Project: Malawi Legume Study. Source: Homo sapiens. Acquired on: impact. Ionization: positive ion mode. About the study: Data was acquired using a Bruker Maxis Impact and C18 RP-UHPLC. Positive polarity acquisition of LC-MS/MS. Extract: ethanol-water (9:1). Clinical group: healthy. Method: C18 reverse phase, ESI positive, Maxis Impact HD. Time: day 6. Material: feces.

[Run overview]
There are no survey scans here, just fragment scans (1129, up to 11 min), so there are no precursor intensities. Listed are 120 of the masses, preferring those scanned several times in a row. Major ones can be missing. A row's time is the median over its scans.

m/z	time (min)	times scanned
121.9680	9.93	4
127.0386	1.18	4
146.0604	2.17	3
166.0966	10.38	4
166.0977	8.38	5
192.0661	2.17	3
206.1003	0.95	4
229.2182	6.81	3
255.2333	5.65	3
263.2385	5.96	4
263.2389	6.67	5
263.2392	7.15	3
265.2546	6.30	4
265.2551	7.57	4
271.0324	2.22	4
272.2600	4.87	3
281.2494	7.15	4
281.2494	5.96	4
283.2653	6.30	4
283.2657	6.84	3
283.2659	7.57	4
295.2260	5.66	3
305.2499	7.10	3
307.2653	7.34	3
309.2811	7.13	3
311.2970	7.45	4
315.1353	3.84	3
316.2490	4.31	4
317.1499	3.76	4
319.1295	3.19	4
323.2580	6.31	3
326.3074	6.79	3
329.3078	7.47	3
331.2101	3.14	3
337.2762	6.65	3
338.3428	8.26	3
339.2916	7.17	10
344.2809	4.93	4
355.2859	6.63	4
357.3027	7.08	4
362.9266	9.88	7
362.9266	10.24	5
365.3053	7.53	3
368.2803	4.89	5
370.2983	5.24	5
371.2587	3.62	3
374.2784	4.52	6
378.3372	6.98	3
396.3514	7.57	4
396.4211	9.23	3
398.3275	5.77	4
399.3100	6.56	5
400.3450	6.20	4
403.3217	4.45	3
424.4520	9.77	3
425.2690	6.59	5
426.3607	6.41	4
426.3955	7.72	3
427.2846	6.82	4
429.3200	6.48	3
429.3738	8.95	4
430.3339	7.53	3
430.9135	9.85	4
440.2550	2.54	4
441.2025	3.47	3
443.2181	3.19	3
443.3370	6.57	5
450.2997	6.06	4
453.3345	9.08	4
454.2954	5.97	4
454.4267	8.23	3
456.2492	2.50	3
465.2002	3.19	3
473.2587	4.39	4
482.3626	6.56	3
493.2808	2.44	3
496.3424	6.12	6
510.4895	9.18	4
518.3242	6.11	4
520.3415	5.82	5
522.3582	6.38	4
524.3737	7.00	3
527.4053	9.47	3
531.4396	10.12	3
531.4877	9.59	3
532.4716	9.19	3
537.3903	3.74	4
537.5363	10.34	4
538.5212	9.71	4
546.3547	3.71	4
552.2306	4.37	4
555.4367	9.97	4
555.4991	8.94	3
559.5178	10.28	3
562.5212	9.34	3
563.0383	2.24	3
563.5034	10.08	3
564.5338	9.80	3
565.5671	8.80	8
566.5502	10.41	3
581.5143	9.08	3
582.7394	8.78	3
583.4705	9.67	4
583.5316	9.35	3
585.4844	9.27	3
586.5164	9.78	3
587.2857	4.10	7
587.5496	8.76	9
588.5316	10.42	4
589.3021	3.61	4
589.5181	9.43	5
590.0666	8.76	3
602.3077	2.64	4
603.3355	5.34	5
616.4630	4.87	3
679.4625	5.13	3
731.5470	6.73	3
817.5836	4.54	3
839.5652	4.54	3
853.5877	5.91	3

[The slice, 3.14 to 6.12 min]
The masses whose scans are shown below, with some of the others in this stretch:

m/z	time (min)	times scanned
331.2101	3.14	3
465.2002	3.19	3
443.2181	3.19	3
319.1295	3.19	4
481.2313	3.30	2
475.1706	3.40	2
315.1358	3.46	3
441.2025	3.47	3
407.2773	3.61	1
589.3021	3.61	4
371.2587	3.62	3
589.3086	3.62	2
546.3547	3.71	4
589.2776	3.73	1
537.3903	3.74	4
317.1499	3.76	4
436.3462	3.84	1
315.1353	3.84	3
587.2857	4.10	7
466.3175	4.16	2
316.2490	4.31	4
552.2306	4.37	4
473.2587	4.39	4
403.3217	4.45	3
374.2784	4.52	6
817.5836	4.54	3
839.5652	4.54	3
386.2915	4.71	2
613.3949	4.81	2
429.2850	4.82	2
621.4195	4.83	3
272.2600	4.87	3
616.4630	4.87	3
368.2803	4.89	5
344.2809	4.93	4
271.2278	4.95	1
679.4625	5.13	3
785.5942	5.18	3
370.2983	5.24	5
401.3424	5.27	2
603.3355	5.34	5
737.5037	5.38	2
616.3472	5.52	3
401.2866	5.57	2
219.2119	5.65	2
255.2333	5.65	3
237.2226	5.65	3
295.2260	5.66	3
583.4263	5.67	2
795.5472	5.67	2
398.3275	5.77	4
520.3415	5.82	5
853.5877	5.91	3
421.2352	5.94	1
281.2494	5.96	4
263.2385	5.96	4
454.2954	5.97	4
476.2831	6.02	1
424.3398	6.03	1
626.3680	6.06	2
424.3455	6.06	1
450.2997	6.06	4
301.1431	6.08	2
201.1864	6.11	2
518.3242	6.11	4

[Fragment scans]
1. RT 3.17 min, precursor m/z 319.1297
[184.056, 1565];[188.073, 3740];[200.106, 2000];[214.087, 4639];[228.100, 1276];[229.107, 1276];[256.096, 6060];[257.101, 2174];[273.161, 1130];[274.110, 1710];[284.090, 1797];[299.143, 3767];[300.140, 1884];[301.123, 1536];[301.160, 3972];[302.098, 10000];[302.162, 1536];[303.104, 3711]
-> Best ion formula, uncertain: C16H19N2O5+. This scan alone may not settle the call. Much of the strong signal is not assigned to this ion.

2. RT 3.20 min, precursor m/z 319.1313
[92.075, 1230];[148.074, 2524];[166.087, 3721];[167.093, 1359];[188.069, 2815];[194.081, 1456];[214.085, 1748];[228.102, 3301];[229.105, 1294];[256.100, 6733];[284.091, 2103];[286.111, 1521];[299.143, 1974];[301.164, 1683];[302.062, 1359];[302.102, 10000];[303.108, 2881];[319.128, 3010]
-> Best ion formula, uncertain: C16H19N2O5+. This scan alone may not settle the call. Estimated probability 0.75.
Annotated peaks:
- m/z 166.087 C9H12NO2+
- m/z 194.081 C10H12NO3+
- m/z 228.102 C14H14NO2+ (loss of C2H5NO3)
- m/z 256.100 C15H14NO3+ (loss of CH5NO2)
- m/z 284.091 C16H14NO4+ (loss of H2O + NH3)
- m/z 302.102 C16H16NO5+ (loss of NH3)
- m/z 319.128 precursor

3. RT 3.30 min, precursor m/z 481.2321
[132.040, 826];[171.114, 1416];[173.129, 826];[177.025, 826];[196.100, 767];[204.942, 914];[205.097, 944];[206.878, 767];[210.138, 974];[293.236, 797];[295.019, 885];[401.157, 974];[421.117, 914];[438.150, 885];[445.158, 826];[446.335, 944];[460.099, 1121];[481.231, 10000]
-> Best ion formula, uncertain: C25H34N2NaO6+. This ion alone may not settle the call.

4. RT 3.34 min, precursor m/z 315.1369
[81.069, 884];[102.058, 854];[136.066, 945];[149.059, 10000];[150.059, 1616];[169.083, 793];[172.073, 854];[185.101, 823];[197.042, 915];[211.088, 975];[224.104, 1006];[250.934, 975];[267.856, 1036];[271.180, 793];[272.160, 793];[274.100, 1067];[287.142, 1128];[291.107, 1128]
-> Likely formula C17H18N2O4 ([M+H]+, ion C17H19N2O4+). This scan alone may not settle the call. Estimated probability 0.82.
Annotated peaks:
- m/z 81.069 C6H9+
- m/z 149.059 C9H9O2+
- m/z 211.088 C13H11N2O+
- m/z 287.142 C16H19N2O3+ (loss of CO)

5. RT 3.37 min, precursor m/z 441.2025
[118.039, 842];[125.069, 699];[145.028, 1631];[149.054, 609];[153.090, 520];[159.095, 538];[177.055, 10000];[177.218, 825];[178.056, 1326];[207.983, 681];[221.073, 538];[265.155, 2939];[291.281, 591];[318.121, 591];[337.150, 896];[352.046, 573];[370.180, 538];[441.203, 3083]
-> Likely Diferuloyl putrescine, COc1cc(C=CC(=O)NCCCCNC(=O)C=Cc2ccc(O)c(OC)c2)ccc1O or a close isomer (C24H28N2O6, [M+H]+). Estimated probability 0.76.
Annotated peaks:
- m/z 145.028 C9H5O2+
- m/z 177.055 C10H9O3+
- m/z 221.073 C14H9N2O+
- m/z 265.155 C14H21N2O3+
- m/z 441.203 precursor
Candidates for C24H28N2O6 [M+H]+, with the chance of each:
- 0.47 Diferuloyl putrescine, COc1cc(C=CC(=O)NCCCCNC(=O)C=Cc2ccc(O)c(OC)c2)ccc1O
- 0.09 COc1ccc(C=CC(=O)NCCCCNC(=O)C=Cc2ccc(OC)c(O)c2)cc1O
- 0.44 none of these

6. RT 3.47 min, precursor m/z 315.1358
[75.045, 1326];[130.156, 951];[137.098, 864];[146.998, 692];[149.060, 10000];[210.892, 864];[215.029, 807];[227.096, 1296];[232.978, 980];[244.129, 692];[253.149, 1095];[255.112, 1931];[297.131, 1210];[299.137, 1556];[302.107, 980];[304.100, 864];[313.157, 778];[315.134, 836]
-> Likely formula C17H18N2O4 ([M+H]+, ion C17H19N2O4+). Estimated probability 0.80.
Annotated peaks:
- m/z 75.045 C3H7O2+
- m/z 137.098 C9H13O+
- m/z 149.060 C9H9O2+
- m/z 255.112 C15H15N2O2+ (loss of C2H4O2)
- m/z 315.134 precursor

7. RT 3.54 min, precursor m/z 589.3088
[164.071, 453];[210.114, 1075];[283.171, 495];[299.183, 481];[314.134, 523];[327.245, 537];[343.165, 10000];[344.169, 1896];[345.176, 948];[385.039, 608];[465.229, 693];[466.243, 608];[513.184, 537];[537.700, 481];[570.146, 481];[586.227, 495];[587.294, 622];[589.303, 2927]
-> [M+H]+ of C33H40N4O6; best candidate, uncertain: C=CC1=C(C)C(CC2=NC(=Cc3[nH]c(CC4NC(=O)C(C)=C4CC)c(C)c3CCC(=O)O)C(CCC(=O)O)=C2C)NC1=O. This scan alone may not settle the call. Estimated probability 0.54.
Annotated peaks:
- m/z 164.071 C9H10NO2+
- m/z 210.114 C11H16NO3+
- m/z 283.171 C19H23O2+
- m/z 299.183 C23H23+
- m/z 314.134 C13H20N3O6+
- m/z 327.245 C21H31N2O+
- m/z 465.229 C28H33O6+
- m/z 466.243 C31H32NO3+
- m/z 589.303 precursor
Candidates for C33H40N4O6 [M+H]+, with the chance of each:
- 0.54 C=CC1=C(C)C(CC2=NC(=Cc3[nH]c(CC4NC(=O)C(C)=C4CC)c(C)c3CCC(=O)O)C(CCC(=O)O)=C2C)NC1=O
- 0.46 none of these

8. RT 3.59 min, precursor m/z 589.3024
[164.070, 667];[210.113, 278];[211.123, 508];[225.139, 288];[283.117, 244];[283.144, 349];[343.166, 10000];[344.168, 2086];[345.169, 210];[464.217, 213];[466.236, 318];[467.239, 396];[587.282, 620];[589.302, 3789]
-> [M+H]+ of C33H40N4O6; best candidate, uncertain: C=CC1=C(C)C(CC2=NC(=Cc3[nH]c(CC4NC(=O)C(C)=C4CC)c(C)c3CCC(=O)O)C(CCC(=O)O)=C2C)NC1=O. Estimated probability 0.58. Likely class: Tetrapyrroles and derivatives.
Annotated peaks:
- m/z 211.123 C14H15N2+
- m/z 589.302 precursor
Candidates for C33H40N4O6 [M+H]+, with the chance of each:
- 0.58 C=CC1=C(C)C(CC2=NC(=Cc3[nH]c(CC4NC(=O)C(C)=C4CC)c(C)c3CCC(=O)O)C(CCC(=O)O)=C2C)NC1=O
- 0.42 none of these

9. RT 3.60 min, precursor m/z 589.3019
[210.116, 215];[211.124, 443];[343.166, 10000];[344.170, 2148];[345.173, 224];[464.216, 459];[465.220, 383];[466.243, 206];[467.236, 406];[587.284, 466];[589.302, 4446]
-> [M+H]+ of C33H40N4O6; best candidate, uncertain: C=CC1=C(C)C(CC2=NC(=Cc3[nH]c(CC4NC(=O)C(C)=C4CC)c(C)c3CCC(=O)O)C(CCC(=O)O)=C2C)NC1=O. Estimated probability 0.59.
Annotated peaks:
- m/z 211.124 C14H15N2+
- m/z 464.216 C26H30N3O5+
- m/z 589.302 precursor
Candidates for C33H40N4O6 [M+H]+, with the chance of each:
- 0.59 C=CC1=C(C)C(CC2=NC(=Cc3[nH]c(CC4NC(=O)C(C)=C4CC)c(C)c3CCC(=O)O)C(CCC(=O)O)=C2C)NC1=O
- 0.41 none of these

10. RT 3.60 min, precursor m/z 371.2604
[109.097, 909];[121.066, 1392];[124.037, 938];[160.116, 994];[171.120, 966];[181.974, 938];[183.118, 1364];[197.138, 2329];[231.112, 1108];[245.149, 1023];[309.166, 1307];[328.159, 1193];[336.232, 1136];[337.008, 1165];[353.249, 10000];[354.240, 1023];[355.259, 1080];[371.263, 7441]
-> Best ion formula, uncertain: C24H35O3+. Estimated probability 0.78.
Annotated peaks:
- m/z 121.066 C8H9O+
- m/z 183.118 C14H15+
- m/z 353.249 C24H33O2+ (loss of H2O)
- m/z 371.263 precursor

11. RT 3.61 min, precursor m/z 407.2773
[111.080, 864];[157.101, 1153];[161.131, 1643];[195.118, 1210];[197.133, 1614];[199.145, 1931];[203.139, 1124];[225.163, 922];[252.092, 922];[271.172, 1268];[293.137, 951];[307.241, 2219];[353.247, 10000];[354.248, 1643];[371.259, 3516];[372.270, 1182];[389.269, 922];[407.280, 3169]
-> Composition C24H39O5+; not identified further. This scan alone may not settle the call. Estimated probability 0.95.
Annotated peaks:
- m/z 111.080 C7H11O+
- m/z 157.101 C12H13+
- m/z 195.118 C15H15+
- m/z 197.133 C15H17+
- m/z 307.241 C23H31+
- m/z 353.247 C24H33O2+ (loss of 3 H2O)
- m/z 371.259 C24H35O3+ (loss of 2 H2O)
- m/z 389.269 C24H37O4+ (loss of H2O)
- m/z 407.280 precursor

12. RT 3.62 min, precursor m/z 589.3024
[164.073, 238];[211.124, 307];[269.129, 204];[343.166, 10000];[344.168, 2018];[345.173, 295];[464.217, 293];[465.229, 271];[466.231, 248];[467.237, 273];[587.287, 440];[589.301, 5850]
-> [M+H]+ of C33H40N4O6; best candidate, uncertain: C=CC1=C(C)C(CC2=NC(=Cc3[nH]c(CC4NC(=O)C(C)=C4CC)c(C)c3CCC(=O)O)C(CCC(=O)O)=C2C)NC1=O. Estimated probability 0.59.
Candidates for C33H40N4O6 [M+H]+, with the chance of each:
- 0.59 C=CC1=C(C)C(CC2=NC(=Cc3[nH]c(CC4NC(=O)C(C)=C4CC)c(C)c3CCC(=O)O)C(CCC(=O)O)=C2C)NC1=O
- 0.41 none of these

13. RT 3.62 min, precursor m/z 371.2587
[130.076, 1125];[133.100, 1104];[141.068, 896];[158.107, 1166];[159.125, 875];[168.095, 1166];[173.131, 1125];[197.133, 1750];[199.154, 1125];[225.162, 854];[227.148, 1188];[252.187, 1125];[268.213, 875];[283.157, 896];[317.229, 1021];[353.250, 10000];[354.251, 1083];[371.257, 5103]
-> Best ion formula, uncertain: C24H35O3+. Estimated probability 0.56.
Annotated peaks:
- m/z 197.133 C15H17+
- m/z 317.229 C24H29+ (loss of 3 H2O)
- m/z 353.250 C24H33O2+ (loss of H2O)
- m/z 371.257 precursor

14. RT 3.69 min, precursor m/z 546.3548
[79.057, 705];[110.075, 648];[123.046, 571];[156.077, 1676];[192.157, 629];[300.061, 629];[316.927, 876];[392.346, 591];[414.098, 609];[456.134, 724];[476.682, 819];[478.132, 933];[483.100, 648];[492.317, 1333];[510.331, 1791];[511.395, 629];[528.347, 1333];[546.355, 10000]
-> Composition C30H48N3O6+; not identified further. This scan alone may not settle the call.

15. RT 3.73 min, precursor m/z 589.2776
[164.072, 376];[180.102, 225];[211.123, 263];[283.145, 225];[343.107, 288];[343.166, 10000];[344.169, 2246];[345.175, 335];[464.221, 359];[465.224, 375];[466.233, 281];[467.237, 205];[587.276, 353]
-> Best ion formula, uncertain: C34H38FN2O6+. This spectrum alone may not be enough to confirm it. Estimated probability 0.63.

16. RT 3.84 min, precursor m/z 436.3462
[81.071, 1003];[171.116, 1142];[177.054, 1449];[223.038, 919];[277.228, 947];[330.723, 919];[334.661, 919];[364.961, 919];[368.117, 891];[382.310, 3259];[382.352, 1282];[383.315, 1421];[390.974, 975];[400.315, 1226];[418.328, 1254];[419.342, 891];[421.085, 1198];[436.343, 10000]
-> Best ion formula, uncertain: C26H46NO4+. This scan alone may not settle the call.

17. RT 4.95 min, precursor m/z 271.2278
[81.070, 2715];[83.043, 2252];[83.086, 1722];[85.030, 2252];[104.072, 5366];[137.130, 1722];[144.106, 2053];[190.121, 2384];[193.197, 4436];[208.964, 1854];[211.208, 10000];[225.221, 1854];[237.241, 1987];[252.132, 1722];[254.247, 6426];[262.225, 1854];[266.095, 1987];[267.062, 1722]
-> Best ion formula, uncertain: C16H31O3+. Much of the strong signal is not assigned to this ion.

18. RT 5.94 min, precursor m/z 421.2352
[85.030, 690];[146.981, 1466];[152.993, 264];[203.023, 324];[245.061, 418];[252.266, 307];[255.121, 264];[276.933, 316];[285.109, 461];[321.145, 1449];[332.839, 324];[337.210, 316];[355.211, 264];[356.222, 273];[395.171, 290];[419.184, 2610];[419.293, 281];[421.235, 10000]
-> Best ion formula, uncertain: C18H39NaO7P+.

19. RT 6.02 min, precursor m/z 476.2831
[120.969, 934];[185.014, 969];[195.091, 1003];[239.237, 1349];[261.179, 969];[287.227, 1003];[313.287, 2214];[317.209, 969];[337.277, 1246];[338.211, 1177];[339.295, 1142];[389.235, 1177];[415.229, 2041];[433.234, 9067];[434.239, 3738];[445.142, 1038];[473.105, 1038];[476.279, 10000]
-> Best ion formula, uncertain: C28H39NNaO4+. This ion alone may not settle the call. Estimated probability 0.58.
Annotated peaks:
- m/z 239.237 C16H31O+
- m/z 317.209 C18H30NaO3+
- m/z 415.229 C26H32NaO3+ (loss of C2H7NO)
- m/z 433.234 C26H34NaO4+ (loss of C2H5N)
- m/z 476.279 precursor

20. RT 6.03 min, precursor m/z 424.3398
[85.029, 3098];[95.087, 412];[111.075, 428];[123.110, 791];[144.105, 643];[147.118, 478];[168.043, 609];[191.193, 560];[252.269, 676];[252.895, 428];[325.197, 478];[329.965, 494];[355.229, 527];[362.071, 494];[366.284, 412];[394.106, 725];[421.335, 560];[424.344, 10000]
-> Composition C25H46NO4+; not identified further. This scan alone may not settle the call.

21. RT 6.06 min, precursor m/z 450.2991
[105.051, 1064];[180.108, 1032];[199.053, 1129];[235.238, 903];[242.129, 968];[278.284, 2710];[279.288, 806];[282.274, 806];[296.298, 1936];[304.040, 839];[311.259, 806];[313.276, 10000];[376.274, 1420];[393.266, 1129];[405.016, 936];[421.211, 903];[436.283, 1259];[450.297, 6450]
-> A weak lead: LPE O-17:2, C22H44NO6P, [M+H]+. This scan alone may not settle the call. Estimated probability 0.67.
Annotated peaks:
- m/z 199.053 C9H12O3P+
- m/z 278.284 C19H36N+
- m/z 296.298 C19H38NO+
- m/z 311.259 C19H35O3+
- m/z 313.276 C19H37O3+
- m/z 436.283 C21H43NO6P+ (loss of CH2)
- m/z 450.297 precursor

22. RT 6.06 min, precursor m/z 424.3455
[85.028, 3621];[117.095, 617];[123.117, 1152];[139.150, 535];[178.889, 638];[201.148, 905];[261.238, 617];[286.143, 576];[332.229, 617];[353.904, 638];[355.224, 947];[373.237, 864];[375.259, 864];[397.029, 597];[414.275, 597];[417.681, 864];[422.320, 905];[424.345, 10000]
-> Best ion formula, uncertain: C25H46NO4+. This scan alone may not settle the call.

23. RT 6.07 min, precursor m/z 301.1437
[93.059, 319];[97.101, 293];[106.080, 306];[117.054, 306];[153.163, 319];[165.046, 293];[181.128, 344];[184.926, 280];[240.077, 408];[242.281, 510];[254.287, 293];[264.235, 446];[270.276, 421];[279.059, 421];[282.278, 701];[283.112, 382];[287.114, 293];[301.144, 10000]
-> Best ion formula, uncertain: C16H22NaO4+. This scan alone may not settle the call.

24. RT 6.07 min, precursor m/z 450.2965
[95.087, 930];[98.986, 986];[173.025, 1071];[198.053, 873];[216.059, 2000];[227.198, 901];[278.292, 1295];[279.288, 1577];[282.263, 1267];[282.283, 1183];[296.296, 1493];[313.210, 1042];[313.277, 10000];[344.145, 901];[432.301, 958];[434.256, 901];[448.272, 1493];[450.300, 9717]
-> A weak lead: LPE O-17:2, C22H44NO6P, [M+H]+. This scan alone may not settle the call. Estimated probability 0.67.
Annotated peaks:
- m/z 95.087 C7H11+
- m/z 98.986 H4O4P+
- m/z 198.053 C5H13NO5P+
- m/z 282.283 C18H36NO+
- m/z 296.296 C19H38NO+
- m/z 313.277 C19H37O3+
- m/z 450.300 precursor

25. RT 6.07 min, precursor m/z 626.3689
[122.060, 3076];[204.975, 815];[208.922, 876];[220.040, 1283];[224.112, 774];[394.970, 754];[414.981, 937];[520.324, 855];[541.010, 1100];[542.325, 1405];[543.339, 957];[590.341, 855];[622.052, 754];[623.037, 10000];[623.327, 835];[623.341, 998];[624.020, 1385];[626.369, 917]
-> Best ion formula, uncertain: C29H57NO11P+. This ion alone may not settle the call. Much of the strong signal is not assigned to this ion.

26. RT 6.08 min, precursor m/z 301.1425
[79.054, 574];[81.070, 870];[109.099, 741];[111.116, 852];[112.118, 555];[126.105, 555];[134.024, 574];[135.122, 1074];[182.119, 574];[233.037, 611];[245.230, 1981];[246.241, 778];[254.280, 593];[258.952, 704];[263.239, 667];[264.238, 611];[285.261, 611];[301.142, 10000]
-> Best ion formula, uncertain: C16H22NaO4+. This scan alone may not settle the call.

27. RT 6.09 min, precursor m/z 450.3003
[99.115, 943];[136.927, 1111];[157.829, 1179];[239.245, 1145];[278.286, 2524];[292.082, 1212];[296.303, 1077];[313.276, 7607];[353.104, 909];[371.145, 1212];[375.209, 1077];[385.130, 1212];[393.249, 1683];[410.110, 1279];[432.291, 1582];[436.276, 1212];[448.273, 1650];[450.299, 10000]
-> Best ion formula, uncertain: C22H45NO6P+. This scan alone may not settle the call.

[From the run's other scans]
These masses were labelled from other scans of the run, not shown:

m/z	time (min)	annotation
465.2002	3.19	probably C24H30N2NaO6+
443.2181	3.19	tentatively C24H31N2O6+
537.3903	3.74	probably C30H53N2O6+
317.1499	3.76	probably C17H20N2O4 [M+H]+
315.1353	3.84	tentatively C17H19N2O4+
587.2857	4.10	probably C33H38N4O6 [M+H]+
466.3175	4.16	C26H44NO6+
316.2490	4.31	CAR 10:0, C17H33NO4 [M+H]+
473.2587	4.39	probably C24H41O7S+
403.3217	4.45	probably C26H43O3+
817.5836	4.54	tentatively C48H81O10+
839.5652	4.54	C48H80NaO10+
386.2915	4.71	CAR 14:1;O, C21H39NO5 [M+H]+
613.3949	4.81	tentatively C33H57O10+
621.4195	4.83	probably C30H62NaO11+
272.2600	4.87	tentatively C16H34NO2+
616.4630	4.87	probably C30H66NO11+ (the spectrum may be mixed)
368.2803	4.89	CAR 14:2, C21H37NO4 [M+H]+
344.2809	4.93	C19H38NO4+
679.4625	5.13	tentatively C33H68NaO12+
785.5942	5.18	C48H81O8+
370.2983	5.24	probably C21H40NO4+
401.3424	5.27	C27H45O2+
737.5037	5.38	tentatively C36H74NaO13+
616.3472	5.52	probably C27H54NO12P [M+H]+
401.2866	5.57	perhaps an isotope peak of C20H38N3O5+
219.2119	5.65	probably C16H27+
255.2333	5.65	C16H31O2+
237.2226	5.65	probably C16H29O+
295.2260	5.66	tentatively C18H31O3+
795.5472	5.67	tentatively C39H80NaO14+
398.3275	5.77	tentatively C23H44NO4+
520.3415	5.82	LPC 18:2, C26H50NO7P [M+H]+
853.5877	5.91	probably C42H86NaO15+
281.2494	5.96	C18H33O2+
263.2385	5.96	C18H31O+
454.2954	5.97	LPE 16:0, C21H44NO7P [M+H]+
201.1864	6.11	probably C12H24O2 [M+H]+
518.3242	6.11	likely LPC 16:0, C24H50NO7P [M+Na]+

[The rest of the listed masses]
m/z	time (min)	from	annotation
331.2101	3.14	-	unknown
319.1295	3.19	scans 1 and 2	tentatively C16H19N2O5+ (the spectrum may be mixed)
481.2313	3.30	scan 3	tentatively C25H34N2NaO6+
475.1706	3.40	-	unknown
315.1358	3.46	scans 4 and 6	probably C17H18N2O4 [M+H]+
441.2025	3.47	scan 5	likely Diferuloyl putrescine or an isomer, C24H28N2O6 [M+H]+
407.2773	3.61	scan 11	probably C24H39O5+
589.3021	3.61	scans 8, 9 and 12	tentatively C=CC1=C(C)C(CC2=NC(=Cc3[nH]c(CC4NC(=O)C(C)=C4CC)c(C)c3CCC(=O)O)C(CCC(=O)O)=C2C)NC1=O, C33H40N4O6 [M+H]+
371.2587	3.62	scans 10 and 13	tentatively C24H35O3+
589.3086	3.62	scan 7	tentatively C=CC1=C(C)C(CC2=NC(=Cc3[nH]c(CC4NC(=O)C(C)=C4CC)c(C)c3CCC(=O)O)C(CCC(=O)O)=C2C)NC1=O, C33H40N4O6 [M+H]+
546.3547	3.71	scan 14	probably C30H48N3O6+
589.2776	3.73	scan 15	tentatively C34H38FN2O6+
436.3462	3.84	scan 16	tentatively C26H46NO4+
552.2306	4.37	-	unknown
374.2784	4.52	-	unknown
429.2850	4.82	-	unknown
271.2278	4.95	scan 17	tentatively C16H31O3+ (the spectrum may be mixed)
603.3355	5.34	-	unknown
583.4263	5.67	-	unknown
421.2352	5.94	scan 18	tentatively C18H39NaO7P+
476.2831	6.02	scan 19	tentatively C28H39NNaO4+
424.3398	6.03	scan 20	probably C25H46NO4+
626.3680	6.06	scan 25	tentatively C29H57NO11P+ (the spectrum may be mixed)
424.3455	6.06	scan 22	tentatively C25H46NO4+
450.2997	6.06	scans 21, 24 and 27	tentatively LPE O-17:2, C22H44NO6P [M+H]+
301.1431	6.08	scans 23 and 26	tentatively C16H22NaO4+